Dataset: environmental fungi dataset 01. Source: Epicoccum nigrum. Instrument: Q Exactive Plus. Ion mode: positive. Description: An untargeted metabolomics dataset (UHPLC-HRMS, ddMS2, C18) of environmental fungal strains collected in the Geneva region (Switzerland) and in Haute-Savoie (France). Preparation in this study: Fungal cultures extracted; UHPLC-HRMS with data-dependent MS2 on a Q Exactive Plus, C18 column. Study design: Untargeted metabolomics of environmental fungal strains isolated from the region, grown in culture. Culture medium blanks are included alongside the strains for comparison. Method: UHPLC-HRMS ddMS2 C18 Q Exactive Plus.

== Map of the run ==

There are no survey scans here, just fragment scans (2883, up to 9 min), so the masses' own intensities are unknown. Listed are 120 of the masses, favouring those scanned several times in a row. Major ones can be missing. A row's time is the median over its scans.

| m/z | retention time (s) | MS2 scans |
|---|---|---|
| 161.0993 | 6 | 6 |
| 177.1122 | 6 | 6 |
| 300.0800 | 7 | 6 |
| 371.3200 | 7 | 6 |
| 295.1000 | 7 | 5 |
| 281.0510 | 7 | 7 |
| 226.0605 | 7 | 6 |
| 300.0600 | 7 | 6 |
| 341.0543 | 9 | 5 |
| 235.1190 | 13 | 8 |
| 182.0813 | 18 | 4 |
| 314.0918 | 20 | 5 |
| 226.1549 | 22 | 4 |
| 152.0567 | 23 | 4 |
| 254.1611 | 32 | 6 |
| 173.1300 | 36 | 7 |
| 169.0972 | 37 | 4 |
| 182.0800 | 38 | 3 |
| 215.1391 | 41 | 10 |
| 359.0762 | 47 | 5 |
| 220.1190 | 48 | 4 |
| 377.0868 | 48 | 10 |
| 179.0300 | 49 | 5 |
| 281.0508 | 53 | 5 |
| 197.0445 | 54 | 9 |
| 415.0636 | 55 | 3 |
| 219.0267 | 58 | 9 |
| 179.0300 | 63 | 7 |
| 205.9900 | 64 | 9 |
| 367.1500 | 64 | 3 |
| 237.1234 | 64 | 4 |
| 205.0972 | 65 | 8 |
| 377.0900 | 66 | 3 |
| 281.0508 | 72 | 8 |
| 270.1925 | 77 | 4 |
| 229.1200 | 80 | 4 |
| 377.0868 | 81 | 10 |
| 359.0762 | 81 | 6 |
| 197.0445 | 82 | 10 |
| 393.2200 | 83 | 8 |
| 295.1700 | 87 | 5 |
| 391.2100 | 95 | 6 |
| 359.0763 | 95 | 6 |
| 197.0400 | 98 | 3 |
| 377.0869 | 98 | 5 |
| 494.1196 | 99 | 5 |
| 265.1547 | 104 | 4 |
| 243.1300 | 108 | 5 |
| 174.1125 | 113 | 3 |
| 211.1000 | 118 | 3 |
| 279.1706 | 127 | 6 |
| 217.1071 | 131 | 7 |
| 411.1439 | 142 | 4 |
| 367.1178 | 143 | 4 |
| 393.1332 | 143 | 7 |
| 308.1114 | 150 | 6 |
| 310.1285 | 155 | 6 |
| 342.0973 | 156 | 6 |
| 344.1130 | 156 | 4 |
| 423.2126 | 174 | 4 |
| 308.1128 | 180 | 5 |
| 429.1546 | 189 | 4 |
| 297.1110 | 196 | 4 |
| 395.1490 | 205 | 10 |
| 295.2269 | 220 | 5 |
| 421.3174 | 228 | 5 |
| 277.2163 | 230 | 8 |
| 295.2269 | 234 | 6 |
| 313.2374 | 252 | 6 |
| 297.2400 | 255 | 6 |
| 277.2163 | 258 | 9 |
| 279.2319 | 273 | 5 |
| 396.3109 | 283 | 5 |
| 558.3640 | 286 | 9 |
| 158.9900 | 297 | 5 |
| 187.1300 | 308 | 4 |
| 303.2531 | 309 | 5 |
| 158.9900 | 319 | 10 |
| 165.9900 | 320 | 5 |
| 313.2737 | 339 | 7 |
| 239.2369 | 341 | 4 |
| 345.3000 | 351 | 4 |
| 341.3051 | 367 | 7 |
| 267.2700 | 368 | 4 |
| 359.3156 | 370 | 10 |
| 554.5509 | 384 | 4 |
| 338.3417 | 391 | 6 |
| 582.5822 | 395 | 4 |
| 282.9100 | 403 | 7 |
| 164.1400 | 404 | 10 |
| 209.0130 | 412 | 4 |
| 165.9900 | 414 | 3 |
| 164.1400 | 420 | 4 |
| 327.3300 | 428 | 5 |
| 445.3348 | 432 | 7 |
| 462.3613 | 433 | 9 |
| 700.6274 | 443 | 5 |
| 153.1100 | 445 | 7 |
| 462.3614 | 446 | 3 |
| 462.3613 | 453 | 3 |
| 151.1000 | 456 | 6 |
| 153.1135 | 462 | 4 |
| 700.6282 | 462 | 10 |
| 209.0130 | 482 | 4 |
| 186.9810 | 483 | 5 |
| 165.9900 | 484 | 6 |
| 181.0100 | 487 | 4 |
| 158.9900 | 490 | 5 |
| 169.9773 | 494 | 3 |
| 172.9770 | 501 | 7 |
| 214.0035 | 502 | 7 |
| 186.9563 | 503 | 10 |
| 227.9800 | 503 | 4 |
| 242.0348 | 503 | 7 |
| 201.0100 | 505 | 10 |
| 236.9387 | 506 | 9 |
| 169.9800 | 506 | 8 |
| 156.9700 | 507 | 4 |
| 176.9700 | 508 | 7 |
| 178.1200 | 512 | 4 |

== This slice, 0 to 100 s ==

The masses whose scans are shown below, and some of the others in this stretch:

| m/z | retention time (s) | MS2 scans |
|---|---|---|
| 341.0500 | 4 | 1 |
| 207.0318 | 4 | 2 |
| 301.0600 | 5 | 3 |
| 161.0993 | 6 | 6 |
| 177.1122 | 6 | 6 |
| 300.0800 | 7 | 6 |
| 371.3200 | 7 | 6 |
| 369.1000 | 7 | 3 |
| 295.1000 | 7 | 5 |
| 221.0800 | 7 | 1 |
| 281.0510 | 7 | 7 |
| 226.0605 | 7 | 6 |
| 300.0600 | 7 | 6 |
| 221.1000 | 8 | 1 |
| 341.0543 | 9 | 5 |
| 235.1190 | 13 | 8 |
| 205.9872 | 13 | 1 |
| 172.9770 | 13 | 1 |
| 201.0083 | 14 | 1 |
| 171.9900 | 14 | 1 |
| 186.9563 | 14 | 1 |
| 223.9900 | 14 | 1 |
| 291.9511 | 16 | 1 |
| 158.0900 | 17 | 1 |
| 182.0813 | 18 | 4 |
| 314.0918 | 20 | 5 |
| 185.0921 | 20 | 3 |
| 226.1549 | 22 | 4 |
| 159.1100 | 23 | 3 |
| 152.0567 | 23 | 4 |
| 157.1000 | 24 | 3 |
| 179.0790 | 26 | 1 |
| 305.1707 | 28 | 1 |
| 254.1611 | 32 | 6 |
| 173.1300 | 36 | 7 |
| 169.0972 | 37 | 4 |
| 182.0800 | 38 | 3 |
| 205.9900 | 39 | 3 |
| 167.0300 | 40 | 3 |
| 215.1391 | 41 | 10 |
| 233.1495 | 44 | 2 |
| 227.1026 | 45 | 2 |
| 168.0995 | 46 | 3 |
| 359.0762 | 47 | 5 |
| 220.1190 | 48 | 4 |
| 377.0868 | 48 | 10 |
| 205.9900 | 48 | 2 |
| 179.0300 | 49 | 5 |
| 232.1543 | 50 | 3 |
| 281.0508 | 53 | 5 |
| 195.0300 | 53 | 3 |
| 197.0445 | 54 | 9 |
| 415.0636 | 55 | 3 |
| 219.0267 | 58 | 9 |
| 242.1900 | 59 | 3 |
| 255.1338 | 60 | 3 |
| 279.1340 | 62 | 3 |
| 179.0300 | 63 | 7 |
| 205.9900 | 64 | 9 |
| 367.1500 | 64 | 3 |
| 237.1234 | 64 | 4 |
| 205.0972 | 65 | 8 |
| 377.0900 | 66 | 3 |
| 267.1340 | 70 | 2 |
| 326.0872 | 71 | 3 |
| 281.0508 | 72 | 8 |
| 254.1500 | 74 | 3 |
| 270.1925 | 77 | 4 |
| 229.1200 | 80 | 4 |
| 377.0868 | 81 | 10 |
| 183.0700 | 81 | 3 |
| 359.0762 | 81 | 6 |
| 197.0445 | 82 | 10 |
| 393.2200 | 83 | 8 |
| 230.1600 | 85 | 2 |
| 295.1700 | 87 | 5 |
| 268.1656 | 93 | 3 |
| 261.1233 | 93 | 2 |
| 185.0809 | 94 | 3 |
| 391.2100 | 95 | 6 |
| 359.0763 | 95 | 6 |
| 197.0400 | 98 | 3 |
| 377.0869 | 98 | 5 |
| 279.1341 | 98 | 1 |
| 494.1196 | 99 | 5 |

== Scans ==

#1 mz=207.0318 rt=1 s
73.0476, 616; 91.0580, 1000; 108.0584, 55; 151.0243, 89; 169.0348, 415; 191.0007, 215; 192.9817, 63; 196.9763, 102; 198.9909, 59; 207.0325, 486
Likely metal adduct ion.

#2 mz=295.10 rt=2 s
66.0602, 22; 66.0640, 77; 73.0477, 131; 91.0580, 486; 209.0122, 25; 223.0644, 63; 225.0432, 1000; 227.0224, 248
Likely siloxane background ion.

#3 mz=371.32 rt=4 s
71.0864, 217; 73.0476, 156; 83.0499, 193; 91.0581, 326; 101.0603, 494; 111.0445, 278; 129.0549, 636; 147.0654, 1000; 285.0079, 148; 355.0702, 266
Low-mass fragments fit 147.0654 C6H11O4+, 129.0549 C6H9O3+, 111.0445 C6H7O2+, 101.0603 C5H9O2+. No confident formula. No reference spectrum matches.

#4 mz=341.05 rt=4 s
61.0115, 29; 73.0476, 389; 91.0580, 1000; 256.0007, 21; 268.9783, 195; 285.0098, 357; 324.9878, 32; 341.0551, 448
Likely metal adduct ion.

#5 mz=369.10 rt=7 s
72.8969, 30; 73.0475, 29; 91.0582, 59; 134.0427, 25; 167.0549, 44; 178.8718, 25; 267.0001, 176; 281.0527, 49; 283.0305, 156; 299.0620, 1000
Likely siloxane background ion.

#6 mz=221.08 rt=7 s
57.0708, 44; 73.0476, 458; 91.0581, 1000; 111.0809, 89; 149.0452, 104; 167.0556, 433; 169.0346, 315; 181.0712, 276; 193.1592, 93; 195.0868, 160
Low-mass fragments fit 111.0809 C7H11O+. No confident formula. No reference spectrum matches.

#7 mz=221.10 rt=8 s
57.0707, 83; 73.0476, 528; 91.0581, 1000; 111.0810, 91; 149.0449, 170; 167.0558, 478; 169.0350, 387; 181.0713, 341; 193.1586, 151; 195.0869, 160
Low-mass fragments fit 149.0449 C5H9O5+, 111.0810 C7H11O+. No confident formula. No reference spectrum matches.

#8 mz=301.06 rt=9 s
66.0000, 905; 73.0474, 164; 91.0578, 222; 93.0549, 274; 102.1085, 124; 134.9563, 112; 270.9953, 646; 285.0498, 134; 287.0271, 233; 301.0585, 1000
Likely inorganic or metal-containing ion. A better scan would help confirm this.

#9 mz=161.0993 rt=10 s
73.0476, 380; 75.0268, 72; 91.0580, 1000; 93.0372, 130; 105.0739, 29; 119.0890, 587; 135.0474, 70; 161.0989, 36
No confident formula. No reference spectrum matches.

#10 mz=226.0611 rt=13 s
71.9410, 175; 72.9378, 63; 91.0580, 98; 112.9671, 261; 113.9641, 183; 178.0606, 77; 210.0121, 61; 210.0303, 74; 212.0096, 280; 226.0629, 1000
No confident formula. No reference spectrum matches.

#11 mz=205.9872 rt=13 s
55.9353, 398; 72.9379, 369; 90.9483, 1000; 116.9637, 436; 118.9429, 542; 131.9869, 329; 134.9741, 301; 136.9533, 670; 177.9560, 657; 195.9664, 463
Likely inorganic or metal-containing ion.

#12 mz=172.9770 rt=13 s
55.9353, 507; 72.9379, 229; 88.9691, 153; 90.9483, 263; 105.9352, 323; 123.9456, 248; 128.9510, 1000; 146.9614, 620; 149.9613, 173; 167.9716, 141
Likely inorganic or metal-containing ion.

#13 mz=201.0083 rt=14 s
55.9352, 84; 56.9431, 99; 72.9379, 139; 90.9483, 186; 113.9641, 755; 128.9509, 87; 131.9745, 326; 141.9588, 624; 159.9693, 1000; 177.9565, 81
Likely inorganic or metal-containing ion.

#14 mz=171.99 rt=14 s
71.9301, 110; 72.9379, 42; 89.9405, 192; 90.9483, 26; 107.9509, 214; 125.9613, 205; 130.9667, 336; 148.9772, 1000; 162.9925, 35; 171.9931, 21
Likely inorganic or metal-containing ion.

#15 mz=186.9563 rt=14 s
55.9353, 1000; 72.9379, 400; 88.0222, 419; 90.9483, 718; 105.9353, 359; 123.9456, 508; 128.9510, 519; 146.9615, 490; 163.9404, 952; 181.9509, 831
Likely inorganic or metal-containing ion.

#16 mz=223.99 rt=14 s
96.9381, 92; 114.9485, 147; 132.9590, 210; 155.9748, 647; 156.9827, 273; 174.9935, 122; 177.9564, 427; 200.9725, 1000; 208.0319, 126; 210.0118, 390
Likely inorganic or metal-containing ion.

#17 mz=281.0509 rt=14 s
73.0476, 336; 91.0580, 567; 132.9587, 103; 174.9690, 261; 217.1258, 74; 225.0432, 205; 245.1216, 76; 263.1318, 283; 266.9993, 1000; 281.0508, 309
Likely siloxane background ion.

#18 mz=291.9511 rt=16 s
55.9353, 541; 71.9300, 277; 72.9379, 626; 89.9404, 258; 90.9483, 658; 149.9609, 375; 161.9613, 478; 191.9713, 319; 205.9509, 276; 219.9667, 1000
Likely inorganic or metal-containing ion.

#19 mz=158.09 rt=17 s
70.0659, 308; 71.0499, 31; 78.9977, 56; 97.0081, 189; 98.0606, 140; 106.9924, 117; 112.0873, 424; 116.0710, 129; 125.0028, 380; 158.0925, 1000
No confident formula. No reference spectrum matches.

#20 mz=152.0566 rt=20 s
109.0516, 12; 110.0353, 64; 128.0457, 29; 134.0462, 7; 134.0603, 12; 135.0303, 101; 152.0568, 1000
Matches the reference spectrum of guanine. Formula C5H5N5O, ion [M+H]+, structure Nc1nc(=O)c2[nH]cnc2[nH]1. Compound class: Organoheterocyclic compounds > Imidazopyrimidines.
Peak assignments:
  152.0568 C5H6N5O+ precursor
  135.0303 C5H3N4O+ (loss of NH3)
  134.0462 C5H4N5+ (loss of H2O)
  110.0353 C4H4N3O+ (loss of CH2N2)
  109.0516 C4H5N4+ (loss of HNCO)

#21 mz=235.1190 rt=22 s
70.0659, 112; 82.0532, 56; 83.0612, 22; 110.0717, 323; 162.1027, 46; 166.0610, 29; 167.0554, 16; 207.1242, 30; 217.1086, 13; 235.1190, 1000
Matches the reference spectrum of Cyclo(his-pro). Formula C11H14N4O2, ion [M+H]+, structure O=C1NC(Cc2cnc[nH]2)C(=O)N2CCCC12. A positional isomer or stereoisomer could give the same spectrum.
Peak assignments:
  235.1190 C11H15N4O2+ precursor
  217.1086 C11H13N4O+ (loss of H2O)
  207.1242 C10H15N4O+ (loss of CO)
  166.0610 C7H8N3O2+ (loss of C4H7N)
  162.1027 C9H12N3+ (loss of C2H3NO2)
  110.0717 C5H8N3+
  83.0612 C4H7N2+
  70.0659 C4H8N+

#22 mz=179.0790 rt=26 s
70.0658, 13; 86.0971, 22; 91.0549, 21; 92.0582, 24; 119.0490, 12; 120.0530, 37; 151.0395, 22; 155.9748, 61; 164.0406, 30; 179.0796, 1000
No confident formula. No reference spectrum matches.

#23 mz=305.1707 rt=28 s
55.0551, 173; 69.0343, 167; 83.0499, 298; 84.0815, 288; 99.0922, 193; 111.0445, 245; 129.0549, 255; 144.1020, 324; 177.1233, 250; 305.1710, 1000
Low-mass fragments fit 144.1020 C7H14NO2+, 129.0549 C6H9O3+, 111.0445 C6H7O2+, 99.0922 C5H11N2+. No confident formula. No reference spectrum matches.

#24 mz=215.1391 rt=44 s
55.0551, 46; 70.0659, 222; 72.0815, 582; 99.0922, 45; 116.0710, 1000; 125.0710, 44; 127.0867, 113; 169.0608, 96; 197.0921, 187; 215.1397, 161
Valylproline, C10H18N2O3, [M+H]+, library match (level 2). SMILES CC(C)C(N)C(=O)N1CCCC1C(=O)O. Belongs to Organic acids and derivatives / Carboxylic acids and derivatives.
Peak assignments:
  215.1397 C10H19N2O3+ precursor
  127.0867 C6H11N2O+ (loss of C4H8O2)
  125.0710 C6H9N2O+ (loss of C4H10O2)
  116.0710 C5H10NO2+ from *N1CCCC1C(=O)O
  72.0815 C4H10N+ valine immonium
  70.0659 C4H8N+ pyrrolinium (proline/pyrrolidine immonium)
  55.0551 C4H7+

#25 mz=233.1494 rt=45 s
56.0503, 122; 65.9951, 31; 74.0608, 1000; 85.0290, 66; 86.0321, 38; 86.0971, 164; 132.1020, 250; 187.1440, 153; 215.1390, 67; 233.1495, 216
Neutral formula C10H20N2O4 ([M+H]+); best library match Threonylleucine, SMILES CC(C)CC(NC(=O)C(N)C(C)O)C(=O)O. Isomers are not excluded.
Peak assignments:
  233.1495 C10H21N2O4+ precursor
  215.1390 C10H19N2O3+ (loss of H2O)
  187.1440 C9H19N2O2+ (loss of CH2O2)
  132.1020 C6H14NO2+
  86.0971 C5H12N+
  85.0290 C4H5O2+
  74.0608 C3H8NO+
  56.0503 C3H6N+

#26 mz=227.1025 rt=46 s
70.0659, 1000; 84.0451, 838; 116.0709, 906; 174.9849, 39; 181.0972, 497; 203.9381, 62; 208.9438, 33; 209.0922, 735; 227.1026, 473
[M+H]+ of PyroGlu-Pro (C10H14N2O4); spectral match. O=C1CCC(C(=O)N2CCCC2C(=O)O)N1 No standard was run, so an isomer is possible.
Peak assignments:
  227.1026 C10H15N2O4+ precursor
  209.0922 C10H13N2O3+ (loss of H2O)
  181.0972 C9H13N2O2+ (loss of CH2O2)
  116.0709 C5H10NO2+
  84.0451 C4H6NO+ from *C1CCC(=O)N1
  70.0659 C4H8N+ pyrrolinium (proline/pyrrolidine immonium)

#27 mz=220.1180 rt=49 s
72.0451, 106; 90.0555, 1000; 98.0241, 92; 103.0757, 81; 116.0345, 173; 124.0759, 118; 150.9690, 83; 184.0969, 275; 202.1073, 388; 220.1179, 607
Level 2: pantothenic acid | C9H17NO5 | [M+H]+ | CC(C)(CO)C(O)C(=O)NCCC(=O)O No standard was run, so an isomer is possible.
Peak assignments:
  220.1179 C9H18NO5+ precursor
  202.1073 C9H16NO4+ (loss of H2O)
  184.0969 C9H14NO3+ (loss of 2 H2O)
  124.0759 C7H10NO+
  116.0345 C4H6NO3+ from *C(=O)NCCC(=O)O
  103.0757 C5H11O2+ from *C(O)C(C)(C)CO
  98.0241 C4H4NO2+
  90.0555 C3H8NO2+
  72.0451 C3H6NO+

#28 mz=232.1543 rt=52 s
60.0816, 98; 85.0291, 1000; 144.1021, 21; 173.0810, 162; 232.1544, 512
CAR 4:0, C11H22NO4, [M]+ (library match). Branching and the place of the chain on the backbone are not determined.
Peak assignments:
  232.1544 C11H22NO4+ precursor
  173.0810 C8H13O4+ (loss of C3H9N)
  144.1021 C7H14NO2+ (loss of C4H8O2)
  85.0291 C4H5O2+
  60.0816 C3H10N+

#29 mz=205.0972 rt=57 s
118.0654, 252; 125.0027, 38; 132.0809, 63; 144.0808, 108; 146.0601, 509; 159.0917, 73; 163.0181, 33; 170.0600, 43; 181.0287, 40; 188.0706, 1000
[M+H]+ of Tryptophan (C11H12N2O2); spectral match. NC(Cc1c[nH]c2ccccc12)C(=O)O Ambiguous: O=C(O)CNCc1c[nH]c2ccccc12 fits too.
Peak assignments:
  188.0706 C11H10NO2+ (loss of NH3)
  170.0600 C11H8NO+ (loss of H2O + NH3)
  159.0917 C10H11N2+ (loss of CH2O2)
  146.0601 C9H8NO+ (loss of C2H5NO)
  144.0808 C10H10N+ (loss of CH3NO2)
  132.0809 C9H10N+ (loss of C2H3NO2)
  118.0654 C8H8N+ (loss of C3H5NO2)

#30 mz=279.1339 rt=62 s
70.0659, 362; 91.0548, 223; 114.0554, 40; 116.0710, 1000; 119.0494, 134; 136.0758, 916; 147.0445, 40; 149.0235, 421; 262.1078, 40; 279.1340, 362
C14H18N2O4, seen as [M+H]+. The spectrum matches tyrosyl-proline, NC(Cc1ccc(O)cc1)C(=O)N1CCCC1C(=O)O (MSI level 2). (Organic acids and derivatives > Carboxylic acids and derivatives).
Peak assignments:
  279.1340 C14H19N2O4+ precursor
  262.1078 C14H16NO4+ (loss of NH3)
  147.0445 C9H7O2+
  136.0758 C8H10NO+ tyrosine immonium
  119.0494 C8H7O+
  116.0710 C5H10NO2+ from *N1CCCC1C(=O)O
  114.0554 C5H8NO2+ from *N1CCCC1C(=O)O
  91.0548 C7H7+ benzyl/tropylium
  70.0659 C4H8N+ pyrrolinium (proline/pyrrolidine immonium)

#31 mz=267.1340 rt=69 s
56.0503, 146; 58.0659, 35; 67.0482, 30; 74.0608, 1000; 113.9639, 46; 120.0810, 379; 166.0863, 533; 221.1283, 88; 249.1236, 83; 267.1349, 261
Putatively H-Thr-Phe-OH (C13H18N2O4, [M+H]+): CC(O)C(N)C(=O)NC(Cc1ccccc1)C(=O)O Isomers are not excluded.
Peak assignments:
  267.1349 C13H19N2O4+ precursor
  249.1236 C13H17N2O3+ (loss of H2O)
  221.1283 C12H17N2O2+ (loss of CH2O2)
  166.0863 C9H12NO2+ from *NC(Cc1ccccc1)C(=O)O
  120.0810 C8H10N+ phenylalanine immonium
  74.0608 C3H8NO+
  58.0659 C3H8N+
  56.0503 C3H6N+

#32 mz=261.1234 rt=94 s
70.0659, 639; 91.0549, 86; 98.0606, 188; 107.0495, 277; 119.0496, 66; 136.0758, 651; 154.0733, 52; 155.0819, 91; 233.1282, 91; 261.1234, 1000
cyclo(tyrosyl-prolyl), C14H16N2O3, [M+H]+, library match (level 2). SMILES O=C1C(Cc2ccc(O)cc2)N=C(O)C2CCCN12. Compound class: Organic acids and derivatives > Carboxylic acids and derivatives.
Peak assignments:
  261.1234 C14H17N2O3+ precursor
  233.1282 C13H17N2O2+ (loss of CO)
  155.0819 C7H11N2O2+ from *C1N=C(O)C2CCCN2C1=O
  136.0758 C8H10NO+ tyrosine immonium
  119.0496 C8H7O+
  107.0495 C7H7O+ hydroxybenzyl
  98.0606 C5H8NO+
  70.0659 C4H8N+ pyrrolinium (proline/pyrrolidine immonium)

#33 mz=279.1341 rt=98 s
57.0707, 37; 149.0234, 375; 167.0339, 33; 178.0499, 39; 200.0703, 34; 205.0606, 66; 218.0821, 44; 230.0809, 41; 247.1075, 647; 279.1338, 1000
Low-mass fragments fit 167.0339 C8H7O4+. No confident formula. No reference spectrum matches.

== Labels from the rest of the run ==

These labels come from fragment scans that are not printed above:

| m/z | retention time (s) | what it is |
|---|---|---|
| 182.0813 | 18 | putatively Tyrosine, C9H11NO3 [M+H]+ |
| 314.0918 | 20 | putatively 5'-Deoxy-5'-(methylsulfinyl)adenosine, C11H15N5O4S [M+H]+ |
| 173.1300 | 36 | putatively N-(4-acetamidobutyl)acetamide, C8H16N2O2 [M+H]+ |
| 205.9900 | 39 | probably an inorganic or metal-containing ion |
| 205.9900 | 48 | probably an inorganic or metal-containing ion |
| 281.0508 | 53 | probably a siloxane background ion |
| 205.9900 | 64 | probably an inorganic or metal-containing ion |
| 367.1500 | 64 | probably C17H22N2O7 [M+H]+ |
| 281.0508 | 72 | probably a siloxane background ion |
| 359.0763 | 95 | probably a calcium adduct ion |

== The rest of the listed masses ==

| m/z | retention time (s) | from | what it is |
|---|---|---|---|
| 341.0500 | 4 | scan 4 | probably a metal adduct ion |
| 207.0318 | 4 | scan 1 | probably a metal adduct ion |
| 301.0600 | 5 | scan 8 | probably an inorganic or metal-containing ion |
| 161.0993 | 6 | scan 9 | unassigned |
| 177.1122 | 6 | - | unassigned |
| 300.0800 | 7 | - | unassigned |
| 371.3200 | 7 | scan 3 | unassigned |
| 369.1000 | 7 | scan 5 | probably a siloxane background ion |
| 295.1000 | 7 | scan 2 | probably a siloxane background ion |
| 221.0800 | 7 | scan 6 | unassigned |
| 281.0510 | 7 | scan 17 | probably a siloxane background ion |
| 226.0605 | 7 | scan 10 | unassigned |
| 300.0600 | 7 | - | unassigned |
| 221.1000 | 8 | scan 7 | unassigned |
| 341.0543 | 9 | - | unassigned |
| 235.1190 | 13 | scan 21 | putatively Cyclo(his-pro), C11H14N4O2 [M+H]+ |
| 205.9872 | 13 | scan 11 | probably an inorganic or metal-containing ion |
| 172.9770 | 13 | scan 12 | probably an inorganic or metal-containing ion |
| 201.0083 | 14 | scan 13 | probably an inorganic or metal-containing ion |
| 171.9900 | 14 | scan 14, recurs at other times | probably an inorganic or metal-containing ion (perhaps background, or a peak's tail) |
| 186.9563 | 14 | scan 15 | probably an inorganic or metal-containing ion |
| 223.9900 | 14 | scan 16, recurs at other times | probably an inorganic or metal-containing ion (perhaps background, or a peak's tail) |
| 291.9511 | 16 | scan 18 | probably an inorganic or metal-containing ion |
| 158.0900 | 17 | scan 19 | unassigned |
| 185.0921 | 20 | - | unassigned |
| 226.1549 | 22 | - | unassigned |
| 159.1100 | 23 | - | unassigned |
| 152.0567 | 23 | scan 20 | putatively guanine, C5H5N5O [M+H]+ |
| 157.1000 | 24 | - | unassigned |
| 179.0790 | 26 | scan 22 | unassigned |
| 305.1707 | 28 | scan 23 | unassigned |
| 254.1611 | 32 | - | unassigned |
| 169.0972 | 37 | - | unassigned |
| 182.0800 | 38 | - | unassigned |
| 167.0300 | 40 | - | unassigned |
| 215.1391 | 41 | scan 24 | putatively Valylproline, C10H18N2O3 [M+H]+ |
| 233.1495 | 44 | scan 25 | putatively Threonylleucine or an isomer, C10H20N2O4 [M+H]+ |
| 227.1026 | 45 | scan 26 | putatively PyroGlu-Pro, C10H14N2O4 [M+H]+ |
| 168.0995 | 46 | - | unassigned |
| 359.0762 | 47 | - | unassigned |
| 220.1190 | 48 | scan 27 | putatively pantothenic acid, C9H17NO5 [M+H]+ |
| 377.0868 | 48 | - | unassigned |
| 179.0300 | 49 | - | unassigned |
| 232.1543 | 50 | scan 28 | putatively CAR 4:0, C11H22NO4 [M]+ |
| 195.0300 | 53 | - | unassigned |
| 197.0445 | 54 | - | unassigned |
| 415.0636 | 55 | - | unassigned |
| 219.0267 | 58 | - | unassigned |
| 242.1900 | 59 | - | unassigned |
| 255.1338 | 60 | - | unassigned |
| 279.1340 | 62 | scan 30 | putatively tyrosyl-proline, C14H18N2O4 [M+H]+ |
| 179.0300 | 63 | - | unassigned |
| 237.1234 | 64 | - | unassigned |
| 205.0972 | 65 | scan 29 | putatively Tryptophan or an isomer, C11H12N2O2 [M+H]+ |
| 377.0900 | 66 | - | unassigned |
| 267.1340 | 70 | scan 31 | putatively H-Thr-Phe-OH, C13H18N2O4 [M+H]+ |
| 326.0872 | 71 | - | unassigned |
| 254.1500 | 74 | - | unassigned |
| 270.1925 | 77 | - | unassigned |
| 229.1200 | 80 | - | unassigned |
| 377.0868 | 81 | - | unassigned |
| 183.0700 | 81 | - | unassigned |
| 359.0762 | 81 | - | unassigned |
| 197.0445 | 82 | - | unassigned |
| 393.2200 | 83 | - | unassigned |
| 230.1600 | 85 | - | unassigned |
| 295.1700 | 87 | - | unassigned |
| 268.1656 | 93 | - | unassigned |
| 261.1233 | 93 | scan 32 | putatively cyclo(tyrosyl-prolyl), C14H16N2O3 [M+H]+ |
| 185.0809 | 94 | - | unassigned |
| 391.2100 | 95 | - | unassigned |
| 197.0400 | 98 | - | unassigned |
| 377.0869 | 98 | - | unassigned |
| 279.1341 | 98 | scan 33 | unassigned |
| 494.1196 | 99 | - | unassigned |